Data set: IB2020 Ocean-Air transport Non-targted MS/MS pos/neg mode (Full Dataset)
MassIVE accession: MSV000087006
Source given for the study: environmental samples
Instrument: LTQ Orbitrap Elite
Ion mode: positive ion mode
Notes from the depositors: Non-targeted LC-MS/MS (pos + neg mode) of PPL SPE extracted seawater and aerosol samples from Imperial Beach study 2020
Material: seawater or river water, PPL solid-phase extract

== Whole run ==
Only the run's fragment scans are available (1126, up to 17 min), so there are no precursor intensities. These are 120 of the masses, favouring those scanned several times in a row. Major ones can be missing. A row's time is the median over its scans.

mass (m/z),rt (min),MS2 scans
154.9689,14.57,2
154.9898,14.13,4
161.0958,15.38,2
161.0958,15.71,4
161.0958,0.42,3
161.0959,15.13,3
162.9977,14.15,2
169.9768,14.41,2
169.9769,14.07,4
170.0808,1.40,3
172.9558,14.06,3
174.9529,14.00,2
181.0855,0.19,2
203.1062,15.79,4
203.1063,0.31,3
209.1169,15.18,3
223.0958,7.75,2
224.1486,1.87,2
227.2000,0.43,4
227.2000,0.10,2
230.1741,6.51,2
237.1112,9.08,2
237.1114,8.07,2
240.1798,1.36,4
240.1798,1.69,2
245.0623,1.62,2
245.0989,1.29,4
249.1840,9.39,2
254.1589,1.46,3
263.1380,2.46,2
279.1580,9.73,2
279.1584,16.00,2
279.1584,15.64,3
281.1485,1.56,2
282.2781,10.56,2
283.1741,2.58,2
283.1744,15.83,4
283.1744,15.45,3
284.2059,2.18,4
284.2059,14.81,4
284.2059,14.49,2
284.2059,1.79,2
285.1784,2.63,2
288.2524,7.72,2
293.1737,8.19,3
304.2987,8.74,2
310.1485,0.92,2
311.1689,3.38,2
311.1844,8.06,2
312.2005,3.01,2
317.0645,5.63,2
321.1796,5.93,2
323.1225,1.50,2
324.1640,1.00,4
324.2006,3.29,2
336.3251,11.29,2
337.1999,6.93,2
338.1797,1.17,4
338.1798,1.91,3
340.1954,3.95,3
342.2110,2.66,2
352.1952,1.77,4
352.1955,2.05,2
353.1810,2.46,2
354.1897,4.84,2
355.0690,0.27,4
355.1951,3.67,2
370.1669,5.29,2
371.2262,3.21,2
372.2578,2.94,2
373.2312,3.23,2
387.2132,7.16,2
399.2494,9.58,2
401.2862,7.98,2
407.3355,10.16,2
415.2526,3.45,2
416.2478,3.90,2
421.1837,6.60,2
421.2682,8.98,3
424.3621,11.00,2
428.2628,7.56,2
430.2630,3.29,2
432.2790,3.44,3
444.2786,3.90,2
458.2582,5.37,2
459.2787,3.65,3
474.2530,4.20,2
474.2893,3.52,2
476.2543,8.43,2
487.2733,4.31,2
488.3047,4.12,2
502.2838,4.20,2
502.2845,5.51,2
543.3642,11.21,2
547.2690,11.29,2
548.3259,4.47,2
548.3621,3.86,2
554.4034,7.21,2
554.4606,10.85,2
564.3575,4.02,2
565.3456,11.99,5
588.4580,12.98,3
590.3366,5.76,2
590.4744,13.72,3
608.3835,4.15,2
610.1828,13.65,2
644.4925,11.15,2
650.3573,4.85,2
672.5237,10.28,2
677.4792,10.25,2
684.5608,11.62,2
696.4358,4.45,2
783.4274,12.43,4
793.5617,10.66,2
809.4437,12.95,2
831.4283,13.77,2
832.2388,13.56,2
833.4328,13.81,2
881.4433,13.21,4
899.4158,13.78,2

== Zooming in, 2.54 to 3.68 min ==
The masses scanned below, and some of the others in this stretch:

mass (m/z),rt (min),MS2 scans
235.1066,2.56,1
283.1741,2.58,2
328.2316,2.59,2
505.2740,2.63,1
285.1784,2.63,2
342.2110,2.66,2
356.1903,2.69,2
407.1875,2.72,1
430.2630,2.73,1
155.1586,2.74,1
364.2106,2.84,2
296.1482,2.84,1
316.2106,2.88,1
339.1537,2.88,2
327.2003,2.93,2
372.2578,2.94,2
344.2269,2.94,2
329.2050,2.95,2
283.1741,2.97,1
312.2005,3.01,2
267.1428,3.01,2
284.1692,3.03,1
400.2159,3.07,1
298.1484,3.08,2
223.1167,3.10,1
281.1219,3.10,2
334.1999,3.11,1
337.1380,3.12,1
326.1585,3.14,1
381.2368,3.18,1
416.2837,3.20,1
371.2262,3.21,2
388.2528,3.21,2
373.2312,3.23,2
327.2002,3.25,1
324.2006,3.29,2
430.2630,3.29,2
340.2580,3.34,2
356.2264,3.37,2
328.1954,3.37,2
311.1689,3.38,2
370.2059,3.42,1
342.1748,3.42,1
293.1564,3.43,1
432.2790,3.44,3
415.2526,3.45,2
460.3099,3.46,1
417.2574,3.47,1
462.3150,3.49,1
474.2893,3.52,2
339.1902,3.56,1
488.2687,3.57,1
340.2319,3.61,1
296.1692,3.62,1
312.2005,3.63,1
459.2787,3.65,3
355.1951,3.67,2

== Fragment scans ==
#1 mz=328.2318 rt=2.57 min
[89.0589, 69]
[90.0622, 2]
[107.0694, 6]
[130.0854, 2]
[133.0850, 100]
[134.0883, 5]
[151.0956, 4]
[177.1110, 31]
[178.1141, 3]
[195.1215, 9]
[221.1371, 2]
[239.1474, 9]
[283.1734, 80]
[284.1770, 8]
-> Tentatively CCOCCOCCOCCOCCOCCOCCO (C14H30O7, [M+NH4]+). (p = 0.63). Likely class: Organooxygen compounds.
Ranked candidates for C14H30O7 [M+NH4]+:
- CCOCCOCCOCCOCCOCCOCCO: 63%
- none of these: 37%
Peak formulas, by exact mass:
- 89.0589 C4H9O2+
- 107.0694 C4H11O3+
- 133.0850 C6H13O3+
- 177.1110 C8H17O4+
- 195.1215 C8H19O5+
- 239.1474 C10H23O6+
- 283.1734 C12H27O7+

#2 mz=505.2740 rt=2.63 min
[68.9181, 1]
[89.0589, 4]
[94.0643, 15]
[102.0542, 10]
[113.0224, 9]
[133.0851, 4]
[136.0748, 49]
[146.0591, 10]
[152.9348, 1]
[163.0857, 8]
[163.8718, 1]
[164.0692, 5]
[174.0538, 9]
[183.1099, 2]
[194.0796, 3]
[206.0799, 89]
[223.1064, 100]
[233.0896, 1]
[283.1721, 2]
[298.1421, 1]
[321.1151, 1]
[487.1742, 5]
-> Low-mass fragments fit 136.0748 C8H10NO+, 113.0224 C5H5O3+, 102.0542 C4H8NO2+, 94.0643 C6H8N+. Often a marker: 136.0748 (tyrosine immonium); isomers are possible.

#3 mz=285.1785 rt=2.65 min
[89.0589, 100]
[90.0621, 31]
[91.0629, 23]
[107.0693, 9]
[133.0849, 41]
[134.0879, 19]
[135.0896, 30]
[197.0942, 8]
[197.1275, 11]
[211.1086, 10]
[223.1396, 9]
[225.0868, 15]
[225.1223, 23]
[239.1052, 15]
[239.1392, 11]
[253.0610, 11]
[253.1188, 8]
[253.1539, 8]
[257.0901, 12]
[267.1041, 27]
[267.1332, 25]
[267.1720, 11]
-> Low-mass fragments fit 133.0849 C6H13O3+, 107.0693 C4H11O3+, 89.0589 C4H9O2+. Often a marker: 133.0849 (polyethylene glycol unit), 89.0589 (polyethylene glycol unit); isomers are possible.

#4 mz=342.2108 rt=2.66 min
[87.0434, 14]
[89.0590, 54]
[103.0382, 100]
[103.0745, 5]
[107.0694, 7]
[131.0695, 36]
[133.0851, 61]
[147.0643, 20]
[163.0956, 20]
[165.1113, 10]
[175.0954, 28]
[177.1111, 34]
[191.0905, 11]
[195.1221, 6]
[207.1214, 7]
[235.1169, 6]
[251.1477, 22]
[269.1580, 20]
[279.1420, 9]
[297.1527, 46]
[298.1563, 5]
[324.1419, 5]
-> Tentatively CCOC(=O)COCCOCCOCCOCCOCCO or a related isomer (C14H28O8, [M+NH4]+). (p = 0.51).
Ranked candidates for C14H28O8 [M+NH4]+:
- CCOC(=O)COCCOCCOCCOCCOCCO: 42%
- none of these: 58%
Peak formulas, by exact mass:
- 87.0434 C4H7O2+
- 89.0590 C4H9O2+
- 103.0382 C4H7O3+
- 103.0745 C5H11O2+
- 107.0694 C4H11O3+
- 131.0695 C6H11O3+
- 133.0851 C6H13O3+
- 147.0643 C6H11O4+
- 163.0956 C7H15O4+
- 165.1113 C7H17O4+
- 175.0954 C8H15O4+
- 177.1111 C8H17O4+
- 195.1221 C8H19O5+
- 207.1214 C9H19O5+
- 251.1477 C11H23O6+
- 269.1580 C11H25O7+
- 279.1420 C12H23O7+
- 297.1527 C12H25O8+

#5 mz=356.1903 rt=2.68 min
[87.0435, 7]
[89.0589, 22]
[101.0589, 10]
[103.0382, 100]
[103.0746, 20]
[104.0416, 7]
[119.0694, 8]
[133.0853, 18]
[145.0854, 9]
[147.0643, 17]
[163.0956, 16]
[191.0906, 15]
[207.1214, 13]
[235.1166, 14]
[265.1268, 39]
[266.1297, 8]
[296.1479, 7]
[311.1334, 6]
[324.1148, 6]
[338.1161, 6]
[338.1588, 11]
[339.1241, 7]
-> Tentatively CCOC(=O)COCCOCCOCCOCCOCC(=O)O or a related isomer (C14H26O9, [M+NH4]+). (p = 0.50).
Ranked candidates for C14H26O9 [M+NH4]+:
- CCOC(=O)COCCOCCOCCOCCOCC(=O)O: 38%
- none of these: 62%
Peak formulas, by exact mass:
- 87.0435 C4H7O2+
- 89.0589 C4H9O2+
- 101.0589 C5H9O2+
- 103.0382 C4H7O3+
- 103.0746 C5H11O2+
- 119.0694 C5H11O3+
- 133.0853 C6H13O3+
- 145.0854 C7H13O3+
- 147.0643 C6H11O4+
- 163.0956 C7H15O4+
- 191.0906 C8H15O5+
- 207.1214 C9H19O5+
- 235.1166 C10H19O6+
- 265.1268 C11H21O7+

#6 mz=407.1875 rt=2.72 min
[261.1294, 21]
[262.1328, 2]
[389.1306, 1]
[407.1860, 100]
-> Likely formula C16H32O10 ([M+Na]+, ion C16H32NaO10+). (p = 0.88).
Ranked candidates for C16H32O10 [M+Na]+:
- CC1OC(OCCOCCOCCOCCOCCO)C(O)C(O)C1O (in silico): 11%
- none of these: 89%
Peak formulas, by exact mass:
- 261.1294 C10H22NaO6+
- 407.1860 C16H32NaO10+ (precursor)

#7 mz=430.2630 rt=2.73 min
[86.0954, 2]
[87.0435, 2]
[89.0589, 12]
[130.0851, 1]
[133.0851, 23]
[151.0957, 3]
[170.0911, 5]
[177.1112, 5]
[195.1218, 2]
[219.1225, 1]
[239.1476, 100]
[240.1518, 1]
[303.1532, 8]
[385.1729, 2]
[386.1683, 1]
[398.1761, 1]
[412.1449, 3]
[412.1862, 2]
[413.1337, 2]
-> Tentative composition C18H40NO10+. Another ion of the same compound would help confirm this. (p = 0.79).
Peak formulas, by exact mass:
- 89.0589 C4H9O2+
- 133.0851 C6H13O3+
- 177.1112 C8H17O4+
- 239.1476 C10H23O6+

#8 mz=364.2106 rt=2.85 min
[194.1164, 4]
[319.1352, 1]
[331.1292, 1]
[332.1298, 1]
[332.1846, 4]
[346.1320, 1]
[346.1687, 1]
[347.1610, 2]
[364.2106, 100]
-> Tentative composition C20H30NO5+.

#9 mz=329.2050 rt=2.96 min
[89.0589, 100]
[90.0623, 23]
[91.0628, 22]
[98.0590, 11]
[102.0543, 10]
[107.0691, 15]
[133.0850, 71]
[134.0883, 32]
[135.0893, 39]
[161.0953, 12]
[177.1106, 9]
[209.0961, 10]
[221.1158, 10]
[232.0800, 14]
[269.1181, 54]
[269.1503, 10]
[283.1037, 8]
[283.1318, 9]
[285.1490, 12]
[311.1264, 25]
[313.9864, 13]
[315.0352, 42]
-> Low-mass fragments fit 133.0850 C6H13O3+, 107.0691 C4H11O3+, 102.0543 C4H8NO2+, 98.0590 C5H8NO+, 89.0589 C4H9O2+. Often a marker: 133.0850 (polyethylene glycol unit), 89.0589 (polyethylene glycol unit); isomers are possible.

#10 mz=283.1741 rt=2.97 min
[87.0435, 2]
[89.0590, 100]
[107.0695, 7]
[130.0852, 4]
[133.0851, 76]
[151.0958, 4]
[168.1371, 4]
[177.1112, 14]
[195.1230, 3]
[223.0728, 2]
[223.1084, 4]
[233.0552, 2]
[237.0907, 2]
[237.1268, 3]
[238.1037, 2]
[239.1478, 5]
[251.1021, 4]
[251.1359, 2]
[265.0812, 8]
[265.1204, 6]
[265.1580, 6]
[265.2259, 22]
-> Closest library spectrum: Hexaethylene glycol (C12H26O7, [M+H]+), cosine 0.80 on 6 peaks; too weak to name it. Candidate ion formulas, none certain: C12H27O7+, score 0.79. If right, neutral C12H26O7, [M+H]+. Under C12H27O7+: fragment formulas: 239.1478 C10H23O6+, 177.1112 C8H17O4+, 133.0851 C6H13O3+, 107.0695 C4H11O3+, 89.0590 C4H9O2+.

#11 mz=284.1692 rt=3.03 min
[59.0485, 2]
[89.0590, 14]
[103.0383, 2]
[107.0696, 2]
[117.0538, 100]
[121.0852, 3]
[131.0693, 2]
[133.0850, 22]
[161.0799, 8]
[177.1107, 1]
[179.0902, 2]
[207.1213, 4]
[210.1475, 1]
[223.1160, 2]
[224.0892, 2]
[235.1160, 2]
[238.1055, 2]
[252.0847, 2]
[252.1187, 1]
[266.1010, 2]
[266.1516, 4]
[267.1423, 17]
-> Tentatively COC(=O)COCCOCCOCCOCCO (C11H22O7, [M+NH4]+). (p = 0.69). Likely class: Carboxylic acids and derivatives.
Ranked candidates for C11H22O7 [M+NH4]+:
- COC(=O)COCCOCCOCCOCCO: 69%
- none of these: 31%
Peak formulas, by exact mass:
- 89.0590 C4H9O2+
- 117.0538 C5H9O3+
- 133.0850 C6H13O3+
- 207.1213 C9H19O5+
- 267.1423 C11H23O7+

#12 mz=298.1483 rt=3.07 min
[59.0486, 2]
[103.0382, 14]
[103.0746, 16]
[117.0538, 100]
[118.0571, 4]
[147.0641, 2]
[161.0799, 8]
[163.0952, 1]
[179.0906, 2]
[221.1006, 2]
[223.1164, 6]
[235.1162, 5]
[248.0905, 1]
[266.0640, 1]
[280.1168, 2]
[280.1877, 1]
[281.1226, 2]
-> Tentatively COC(=O)COCCOCCOCCOCC(=O)O (C11H20O8, [M+NH4]+). (p = 0.57). Likely class: Carboxylic acids and derivatives.
Ranked candidates for C11H20O8 [M+NH4]+:
- COC(=O)COCCOCCOCCOCC(=O)O: 57%
- none of these: 43%
Peak formulas, by exact mass:
- 103.0382 C4H7O3+
- 103.0746 C5H11O2+
- 117.0538 C5H9O3+
- 161.0799 C7H13O4+
- 223.1164 C9H19O6+
- 235.1162 C10H19O6+

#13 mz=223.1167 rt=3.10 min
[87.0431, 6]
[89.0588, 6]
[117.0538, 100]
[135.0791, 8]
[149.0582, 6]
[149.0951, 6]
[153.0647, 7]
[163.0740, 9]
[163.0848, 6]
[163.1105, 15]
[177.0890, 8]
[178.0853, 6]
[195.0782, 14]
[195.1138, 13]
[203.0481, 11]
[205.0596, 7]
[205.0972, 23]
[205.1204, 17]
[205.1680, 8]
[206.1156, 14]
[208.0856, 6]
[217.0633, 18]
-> Low-mass fragments fit 153.0647 C7H9N2O2+, 117.0538 C5H9O3+, 89.0588 C4H9O2+, 87.0431 C4H7O2+.

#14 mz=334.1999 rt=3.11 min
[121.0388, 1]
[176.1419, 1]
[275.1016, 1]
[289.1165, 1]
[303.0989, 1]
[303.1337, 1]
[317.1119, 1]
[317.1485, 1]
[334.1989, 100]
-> Ion formula C19H28NO4+; adduct and structure open. This scan alone may not settle the call.

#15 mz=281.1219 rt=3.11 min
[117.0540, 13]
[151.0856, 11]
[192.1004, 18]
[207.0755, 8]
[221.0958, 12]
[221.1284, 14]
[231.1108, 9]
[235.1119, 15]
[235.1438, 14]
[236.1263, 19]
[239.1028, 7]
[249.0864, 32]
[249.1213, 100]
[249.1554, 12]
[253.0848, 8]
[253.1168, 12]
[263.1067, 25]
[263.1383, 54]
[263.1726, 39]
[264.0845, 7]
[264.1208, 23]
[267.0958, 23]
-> Ion formula C11H21O8+; adduct and structure open. This scan alone may not settle the call.

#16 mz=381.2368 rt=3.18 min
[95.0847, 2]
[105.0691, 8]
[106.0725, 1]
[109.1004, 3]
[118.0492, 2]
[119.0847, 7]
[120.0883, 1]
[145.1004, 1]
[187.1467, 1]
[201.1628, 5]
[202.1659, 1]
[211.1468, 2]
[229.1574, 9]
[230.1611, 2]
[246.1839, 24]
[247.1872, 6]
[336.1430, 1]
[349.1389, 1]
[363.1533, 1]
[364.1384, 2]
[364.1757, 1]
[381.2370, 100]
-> Candidate ion formulas, none certain: C20H33N2O5+, score 0.37. Low-mass fragments fit 119.0847 C9H11+, 118.0492 C4H8NO3+, 109.1004 C8H13+, 105.0691 C8H9+, 95.0847 C7H11+.

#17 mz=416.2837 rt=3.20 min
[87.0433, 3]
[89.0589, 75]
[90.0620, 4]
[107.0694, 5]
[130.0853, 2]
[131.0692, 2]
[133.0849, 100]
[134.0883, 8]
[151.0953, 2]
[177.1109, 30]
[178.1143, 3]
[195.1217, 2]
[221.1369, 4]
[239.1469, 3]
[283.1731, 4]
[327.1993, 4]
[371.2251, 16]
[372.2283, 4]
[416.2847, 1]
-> Likely formula C18H38O9 ([M+NH4]+, ion C18H42NO9+). (p = 0.84). Likely class: Organooxygen compounds.
Ranked candidates for C18H38O9 [M+NH4]+:
- 3,6,9,12,15,18,21,24-octaoxahexacosan-1-ol, CCOCCOCCOCCOCCOCCOCCOCCOCCO: 41%
- none of these: 59%
Peak formulas, by exact mass:
- 89.0589 C4H9O2+
- 107.0694 C4H11O3+
- 133.0849 C6H13O3+
- 177.1109 C8H17O4+
- 283.1731 C12H27O7+
- 327.1993 C14H31O8+
- 371.2251 C16H35O9+
- 416.2847 C18H42NO9+ (precursor)

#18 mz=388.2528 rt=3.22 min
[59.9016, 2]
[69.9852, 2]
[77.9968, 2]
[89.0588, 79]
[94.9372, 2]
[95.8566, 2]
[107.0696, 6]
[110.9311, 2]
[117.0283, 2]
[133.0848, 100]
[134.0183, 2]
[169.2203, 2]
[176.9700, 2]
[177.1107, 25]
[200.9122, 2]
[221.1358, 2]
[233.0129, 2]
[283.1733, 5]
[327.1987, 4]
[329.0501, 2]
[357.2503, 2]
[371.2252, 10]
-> [M+NH4]+ of C16H34O9, probably Octaethylene glycol, OCCOCCOCCOCCOCCOCCOCCOCCO. (p = 0.89). Likely class: Organooxygen compounds.
Ranked candidates for C16H34O9 [M+NH4]+:
- Octaethylene glycol, OCCOCCOCCOCCOCCOCCOCCOCCO: 89%
- none of these: 11%
Peak formulas, by exact mass:
- 89.0588 C4H9O2+
- 107.0696 C4H11O3+
- 133.0848 C6H13O3+
- 177.1107 C8H17O4+
- 283.1733 C12H27O7+
- 327.1987 C14H31O8+
- 371.2252 C16H35O9+

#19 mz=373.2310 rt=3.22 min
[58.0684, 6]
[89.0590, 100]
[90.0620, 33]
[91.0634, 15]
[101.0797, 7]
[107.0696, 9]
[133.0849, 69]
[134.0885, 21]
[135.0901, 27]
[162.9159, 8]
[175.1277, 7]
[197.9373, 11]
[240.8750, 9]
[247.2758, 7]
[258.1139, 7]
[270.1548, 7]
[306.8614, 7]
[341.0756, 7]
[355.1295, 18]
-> Tentative composition C18H33N2O6+. This scan alone may not settle the call. (p = 0.79).
Peak formulas, by exact mass:
- 89.0590 C4H9O2+
- 107.0696 C4H11O3+
- 133.0849 C6H13O3+
- 135.0901 C8H11N2+

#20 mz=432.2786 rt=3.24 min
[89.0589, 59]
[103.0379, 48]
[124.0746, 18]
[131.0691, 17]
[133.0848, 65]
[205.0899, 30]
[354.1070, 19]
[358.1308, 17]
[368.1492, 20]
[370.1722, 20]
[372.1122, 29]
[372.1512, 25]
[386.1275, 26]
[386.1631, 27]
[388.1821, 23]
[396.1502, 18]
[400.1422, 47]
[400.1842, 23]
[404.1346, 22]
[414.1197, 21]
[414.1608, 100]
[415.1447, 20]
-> Tentative composition C18H42NO10+. This scan alone may not settle the call.

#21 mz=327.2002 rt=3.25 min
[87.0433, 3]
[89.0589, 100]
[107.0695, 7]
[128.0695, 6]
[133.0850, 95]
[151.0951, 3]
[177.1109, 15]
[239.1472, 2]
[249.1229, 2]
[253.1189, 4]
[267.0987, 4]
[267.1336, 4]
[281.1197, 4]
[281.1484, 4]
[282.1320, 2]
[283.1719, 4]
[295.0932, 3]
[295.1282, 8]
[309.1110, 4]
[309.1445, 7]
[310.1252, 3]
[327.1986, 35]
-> [M+H]+ of C14H30O8; probably heptaethylene glycol, OCCOCCOCCOCCOCCOCCOCCO or a near isomer. (p = 0.80).
Ranked candidates for C14H30O8 [M+H]+:
- heptaethylene glycol, OCCOCCOCCOCCOCCOCCOCCO: 42%
- none of these: 58%
Peak formulas, by exact mass:
- 89.0589 C4H9O2+
- 107.0695 C4H11O3+
- 133.0850 C6H13O3+
- 177.1109 C8H17O4+
- 327.1986 C14H31O8+ (precursor)

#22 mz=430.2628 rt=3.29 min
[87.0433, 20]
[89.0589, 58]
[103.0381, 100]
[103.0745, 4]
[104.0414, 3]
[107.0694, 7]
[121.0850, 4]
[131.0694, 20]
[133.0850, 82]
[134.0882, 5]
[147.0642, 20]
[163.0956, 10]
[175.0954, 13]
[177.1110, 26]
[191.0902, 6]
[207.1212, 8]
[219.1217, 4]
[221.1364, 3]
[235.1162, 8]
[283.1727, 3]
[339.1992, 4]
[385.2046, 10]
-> Tentatively CCOC(=O)COCCOCCOCCOCCOCCOCCOCCO (C18H36O10, [M+NH4]+). (p = 0.68). Likely class: Carboxylic acids and derivatives.
Ranked candidates for C18H36O10 [M+NH4]+:
- CCOC(=O)COCCOCCOCCOCCOCCOCCOCCO: 68%
- COC(=O)CCOCCOCCOCCOCCOCCOCCOCCO: 5%
- none of these: 27%
Peak formulas, by exact mass:
- 87.0433 C4H7O2+
- 89.0589 C4H9O2+
- 103.0381 C4H7O3+
- 103.0745 C5H11O2+
- 107.0694 C4H11O3+
- 121.0850 C5H13O3+
- 131.0694 C6H11O3+
- 133.0850 C6H13O3+
- 147.0642 C6H11O4+
- 163.0956 C7H15O4+
- 175.0954 C8H15O4+
- 177.1110 C8H17O4+
- 191.0902 C8H15O5+
- 207.1212 C9H19O5+
- 219.1217 C10H19O5+
- 235.1162 C10H19O6+
- 385.2046 C16H33O10+

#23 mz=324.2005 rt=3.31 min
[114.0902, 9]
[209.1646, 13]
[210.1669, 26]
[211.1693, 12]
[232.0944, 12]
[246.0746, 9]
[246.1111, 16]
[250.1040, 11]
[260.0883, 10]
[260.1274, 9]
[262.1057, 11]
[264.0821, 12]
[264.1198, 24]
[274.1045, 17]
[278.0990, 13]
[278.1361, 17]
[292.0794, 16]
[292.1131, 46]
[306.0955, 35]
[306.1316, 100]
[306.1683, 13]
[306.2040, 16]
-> Tentative composition C14H30NO7+. Another ion of the same compound would help confirm this.

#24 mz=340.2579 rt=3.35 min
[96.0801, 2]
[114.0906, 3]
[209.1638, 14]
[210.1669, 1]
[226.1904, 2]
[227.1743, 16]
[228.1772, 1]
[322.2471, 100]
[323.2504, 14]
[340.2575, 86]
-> [M+H]+ of C18H33N3O3, probably O=C1CCCCCNC(=O)CCCCCNC(=O)CCCCCN1. (p = 0.75). Likely class: Lactams.
Ranked candidates for C18H33N3O3 [M+H]+:
- O=C1CCCCCNC(=O)CCCCCNC(=O)CCCCCN1: 75%
- none of these: 25%
Peak formulas, by exact mass:
- 209.1638 C12H21N2O+
- 227.1743 C12H23N2O2+
- 322.2471 C18H32N3O2+
- 340.2575 C18H34N3O3+ (precursor)

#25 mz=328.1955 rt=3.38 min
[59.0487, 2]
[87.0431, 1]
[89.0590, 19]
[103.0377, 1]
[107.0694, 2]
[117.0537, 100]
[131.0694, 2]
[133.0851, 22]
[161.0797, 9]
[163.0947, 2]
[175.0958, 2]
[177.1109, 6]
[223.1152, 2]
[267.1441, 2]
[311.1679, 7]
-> [M+NH4]+ of C13H26O8, probably COC(=O)COCCOCCOCCOCCOCCO. (p = 0.73). Likely class: Carboxylic acids and derivatives.
Ranked candidates for C13H26O8 [M+NH4]+:
- COC(=O)COCCOCCOCCOCCOCCO: 73%
- none of these: 27%
Peak formulas, by exact mass:
- 89.0590 C4H9O2+
- 117.0537 C5H9O3+
- 133.0851 C6H13O3+
- 161.0797 C7H13O4+
- 177.1109 C8H17O4+
- 311.1679 C13H27O8+

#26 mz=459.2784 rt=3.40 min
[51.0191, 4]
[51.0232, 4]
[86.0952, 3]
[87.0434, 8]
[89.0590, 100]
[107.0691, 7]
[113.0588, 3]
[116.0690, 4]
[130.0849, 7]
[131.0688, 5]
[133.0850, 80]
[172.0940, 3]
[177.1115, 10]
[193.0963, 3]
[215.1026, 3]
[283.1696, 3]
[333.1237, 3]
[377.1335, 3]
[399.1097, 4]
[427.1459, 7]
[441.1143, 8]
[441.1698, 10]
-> Tentatively decaethylene glycol, OCCOCCOCCOCCOCCOCCOCCOCCOCCOCCO (C20H42O11, [M+H]+). (p = 0.68). Likely class: Organooxygen compounds.
Ranked candidates for C20H42O11 [M+H]+:
- decaethylene glycol, OCCOCCOCCOCCOCCOCCOCCOCCOCCOCCO: 68%
- none of these: 32%
Peak formulas, by exact mass:
- 87.0434 C4H7O2+
- 89.0590 C4H9O2+
- 107.0691 C4H11O3+
- 131.0688 C6H11O3+
- 133.0850 C6H13O3+
- 177.1115 C8H17O4+

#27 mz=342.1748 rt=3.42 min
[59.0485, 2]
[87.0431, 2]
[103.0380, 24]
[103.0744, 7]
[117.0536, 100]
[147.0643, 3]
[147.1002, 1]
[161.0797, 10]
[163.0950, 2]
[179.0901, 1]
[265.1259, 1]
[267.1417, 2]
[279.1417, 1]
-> Tentatively COC(=O)COCCOCCOCCOCCOCC(=O)O (C13H24O9, [M+NH4]+). (p = 0.59). Likely class: Carboxylic acids and derivatives.
Ranked candidates for C13H24O9 [M+NH4]+:
- COC(=O)COCCOCCOCCOCCOCC(=O)O: 59%
- none of these: 41%
Peak formulas, by exact mass:
- 103.0380 C4H7O3+
- 103.0744 C5H11O2+
- 117.0536 C5H9O3+
- 161.0797 C7H13O4+

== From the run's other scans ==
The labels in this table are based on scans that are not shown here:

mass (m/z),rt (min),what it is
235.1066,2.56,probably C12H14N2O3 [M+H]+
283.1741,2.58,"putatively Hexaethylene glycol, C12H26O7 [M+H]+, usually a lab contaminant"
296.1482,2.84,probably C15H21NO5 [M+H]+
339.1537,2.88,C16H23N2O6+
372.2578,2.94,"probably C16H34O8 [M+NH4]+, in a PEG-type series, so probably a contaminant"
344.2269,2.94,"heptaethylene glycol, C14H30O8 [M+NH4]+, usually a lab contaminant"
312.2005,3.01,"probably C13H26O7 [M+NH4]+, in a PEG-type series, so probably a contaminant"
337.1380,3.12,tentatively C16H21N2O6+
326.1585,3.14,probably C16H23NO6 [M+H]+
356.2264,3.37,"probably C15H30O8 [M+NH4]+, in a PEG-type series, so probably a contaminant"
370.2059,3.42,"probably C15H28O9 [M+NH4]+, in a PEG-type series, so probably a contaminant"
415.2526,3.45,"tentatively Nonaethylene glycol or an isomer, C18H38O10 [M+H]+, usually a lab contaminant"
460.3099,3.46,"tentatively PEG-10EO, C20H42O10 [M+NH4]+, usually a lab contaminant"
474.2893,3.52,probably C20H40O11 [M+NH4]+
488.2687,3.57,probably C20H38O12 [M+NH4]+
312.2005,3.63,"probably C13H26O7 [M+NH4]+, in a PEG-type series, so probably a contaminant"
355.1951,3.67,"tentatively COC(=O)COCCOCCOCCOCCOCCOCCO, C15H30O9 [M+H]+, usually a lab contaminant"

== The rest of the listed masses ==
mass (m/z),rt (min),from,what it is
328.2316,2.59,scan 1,"tentatively CCOCCOCCOCCOCCOCCOCCO, C14H30O7 [M+NH4]+, usually a lab contaminant"
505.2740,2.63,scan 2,unknown
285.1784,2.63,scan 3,unknown
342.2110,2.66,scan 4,"tentatively CCOC(=O)COCCOCCOCCOCCOCCO or an isomer, C14H28O8 [M+NH4]+, usually a lab contaminant"
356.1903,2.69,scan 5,"tentatively CCOC(=O)COCCOCCOCCOCCOCC(=O)O or an isomer, C14H26O9 [M+NH4]+, usually a lab contaminant"
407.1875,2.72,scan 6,probably C16H32O10 [M+Na]+
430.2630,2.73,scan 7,tentatively C18H40NO10+
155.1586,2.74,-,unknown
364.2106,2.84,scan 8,tentatively C20H30NO5+
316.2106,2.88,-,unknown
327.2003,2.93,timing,"probably [M+H]+ of the molecule that gives 344.2269 (heptaethylene glycol), usually a lab contaminant"
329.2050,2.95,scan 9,unknown
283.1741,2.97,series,"likely an ethoxylated polymer, one of a series 44.026 Da apart in neutral mass"
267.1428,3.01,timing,"probably [M+H]+ of the molecule that gives 284.1692 (tentatively COC(=O)COCCOCCOCCOCCO), usually a lab contaminant"
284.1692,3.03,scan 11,"tentatively COC(=O)COCCOCCOCCOCCO, C11H22O7 [M+NH4]+, usually a lab contaminant"
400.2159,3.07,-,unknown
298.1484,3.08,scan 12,"tentatively COC(=O)COCCOCCOCCOCC(=O)O, C11H20O8 [M+NH4]+, usually a lab contaminant"
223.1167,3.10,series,"likely an ethoxylated polymer, one of a series 44.026 Da apart in neutral mass"
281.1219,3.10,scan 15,probably C11H21O8+
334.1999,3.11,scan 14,probably C19H28NO4+
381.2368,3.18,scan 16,unknown
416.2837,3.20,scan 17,"probably C18H38O9 [M+NH4]+, in a PEG-type series, so probably a contaminant"
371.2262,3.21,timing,"probably [M+H]+ of the molecule that gives 388.2528 (likely Octaethylene glycol), usually a lab contaminant"
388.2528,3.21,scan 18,"likely Octaethylene glycol, C16H34O9 [M+NH4]+, usually a lab contaminant"
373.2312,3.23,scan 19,tentatively C18H33N2O6+
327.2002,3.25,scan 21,"likely heptaethylene glycol or an isomer, C14H30O8 [M+H]+, usually a lab contaminant"
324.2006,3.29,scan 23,tentatively C14H30NO7+
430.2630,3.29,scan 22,"tentatively CCOC(=O)COCCOCCOCCOCCOCCOCCOCCO, C18H36O10 [M+NH4]+, usually a lab contaminant"
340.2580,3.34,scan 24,"likely O=C1CCCCCNC(=O)CCCCCNC(=O)CCCCCN1, C18H33N3O3 [M+H]+, usually a lab contaminant"
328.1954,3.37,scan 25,"likely COC(=O)COCCOCCOCCOCCOCCO, C13H26O8 [M+NH4]+, usually a lab contaminant"
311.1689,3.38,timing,"probably [M+H]+ of the molecule that gives 328.1954 (likely COC(=O)COCCOCCOCCOCCOCCO), usually a lab contaminant"
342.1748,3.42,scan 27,"tentatively COC(=O)COCCOCCOCCOCCOCC(=O)O, C13H24O9 [M+NH4]+, usually a lab contaminant"
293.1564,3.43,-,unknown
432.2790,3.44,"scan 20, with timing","probably [M+NH4]+ of the molecule that gives 415.2526 (tentatively Nonaethylene glycol or an isomer), usually a lab contaminant"
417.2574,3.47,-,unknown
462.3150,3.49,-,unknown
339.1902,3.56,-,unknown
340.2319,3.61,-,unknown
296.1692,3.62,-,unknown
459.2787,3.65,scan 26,"tentatively decaethylene glycol, C20H42O11 [M+H]+, usually a lab contaminant"

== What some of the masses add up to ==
- At 2.94 min, 2 masses probably come from one molecule, heptaethylene glycol (C14H30O8), usually a lab contaminant: 344.2269 [M+NH4]+ and 327.2003 [M+H]+.
- At 3.03 min, 2 masses probably come from one molecule, tentatively COC(=O)COCCOCCOCCOCCO (C11H22O7), usually a lab contaminant: 284.1692 [M+NH4]+ and 267.1428 [M+H]+.
- At 3.21 min, 2 masses probably come from one molecule, likely Octaethylene glycol (C16H34O9), usually a lab contaminant: 388.2528 [M+NH4]+ and 371.2262 [M+H]+.
- At 3.37 min, 2 masses probably come from one molecule, likely COC(=O)COCCOCCOCCOCCOCCO (C13H26O8), usually a lab contaminant: 328.1954 [M+NH4]+ and 311.1689 [M+H]+.
- At 3.45 min, 2 masses probably come from one molecule, tentatively Nonaethylene glycol or an isomer (C18H38O10), usually a lab contaminant: 415.2526 [M+H]+ and 432.2790 [M+NH4]+.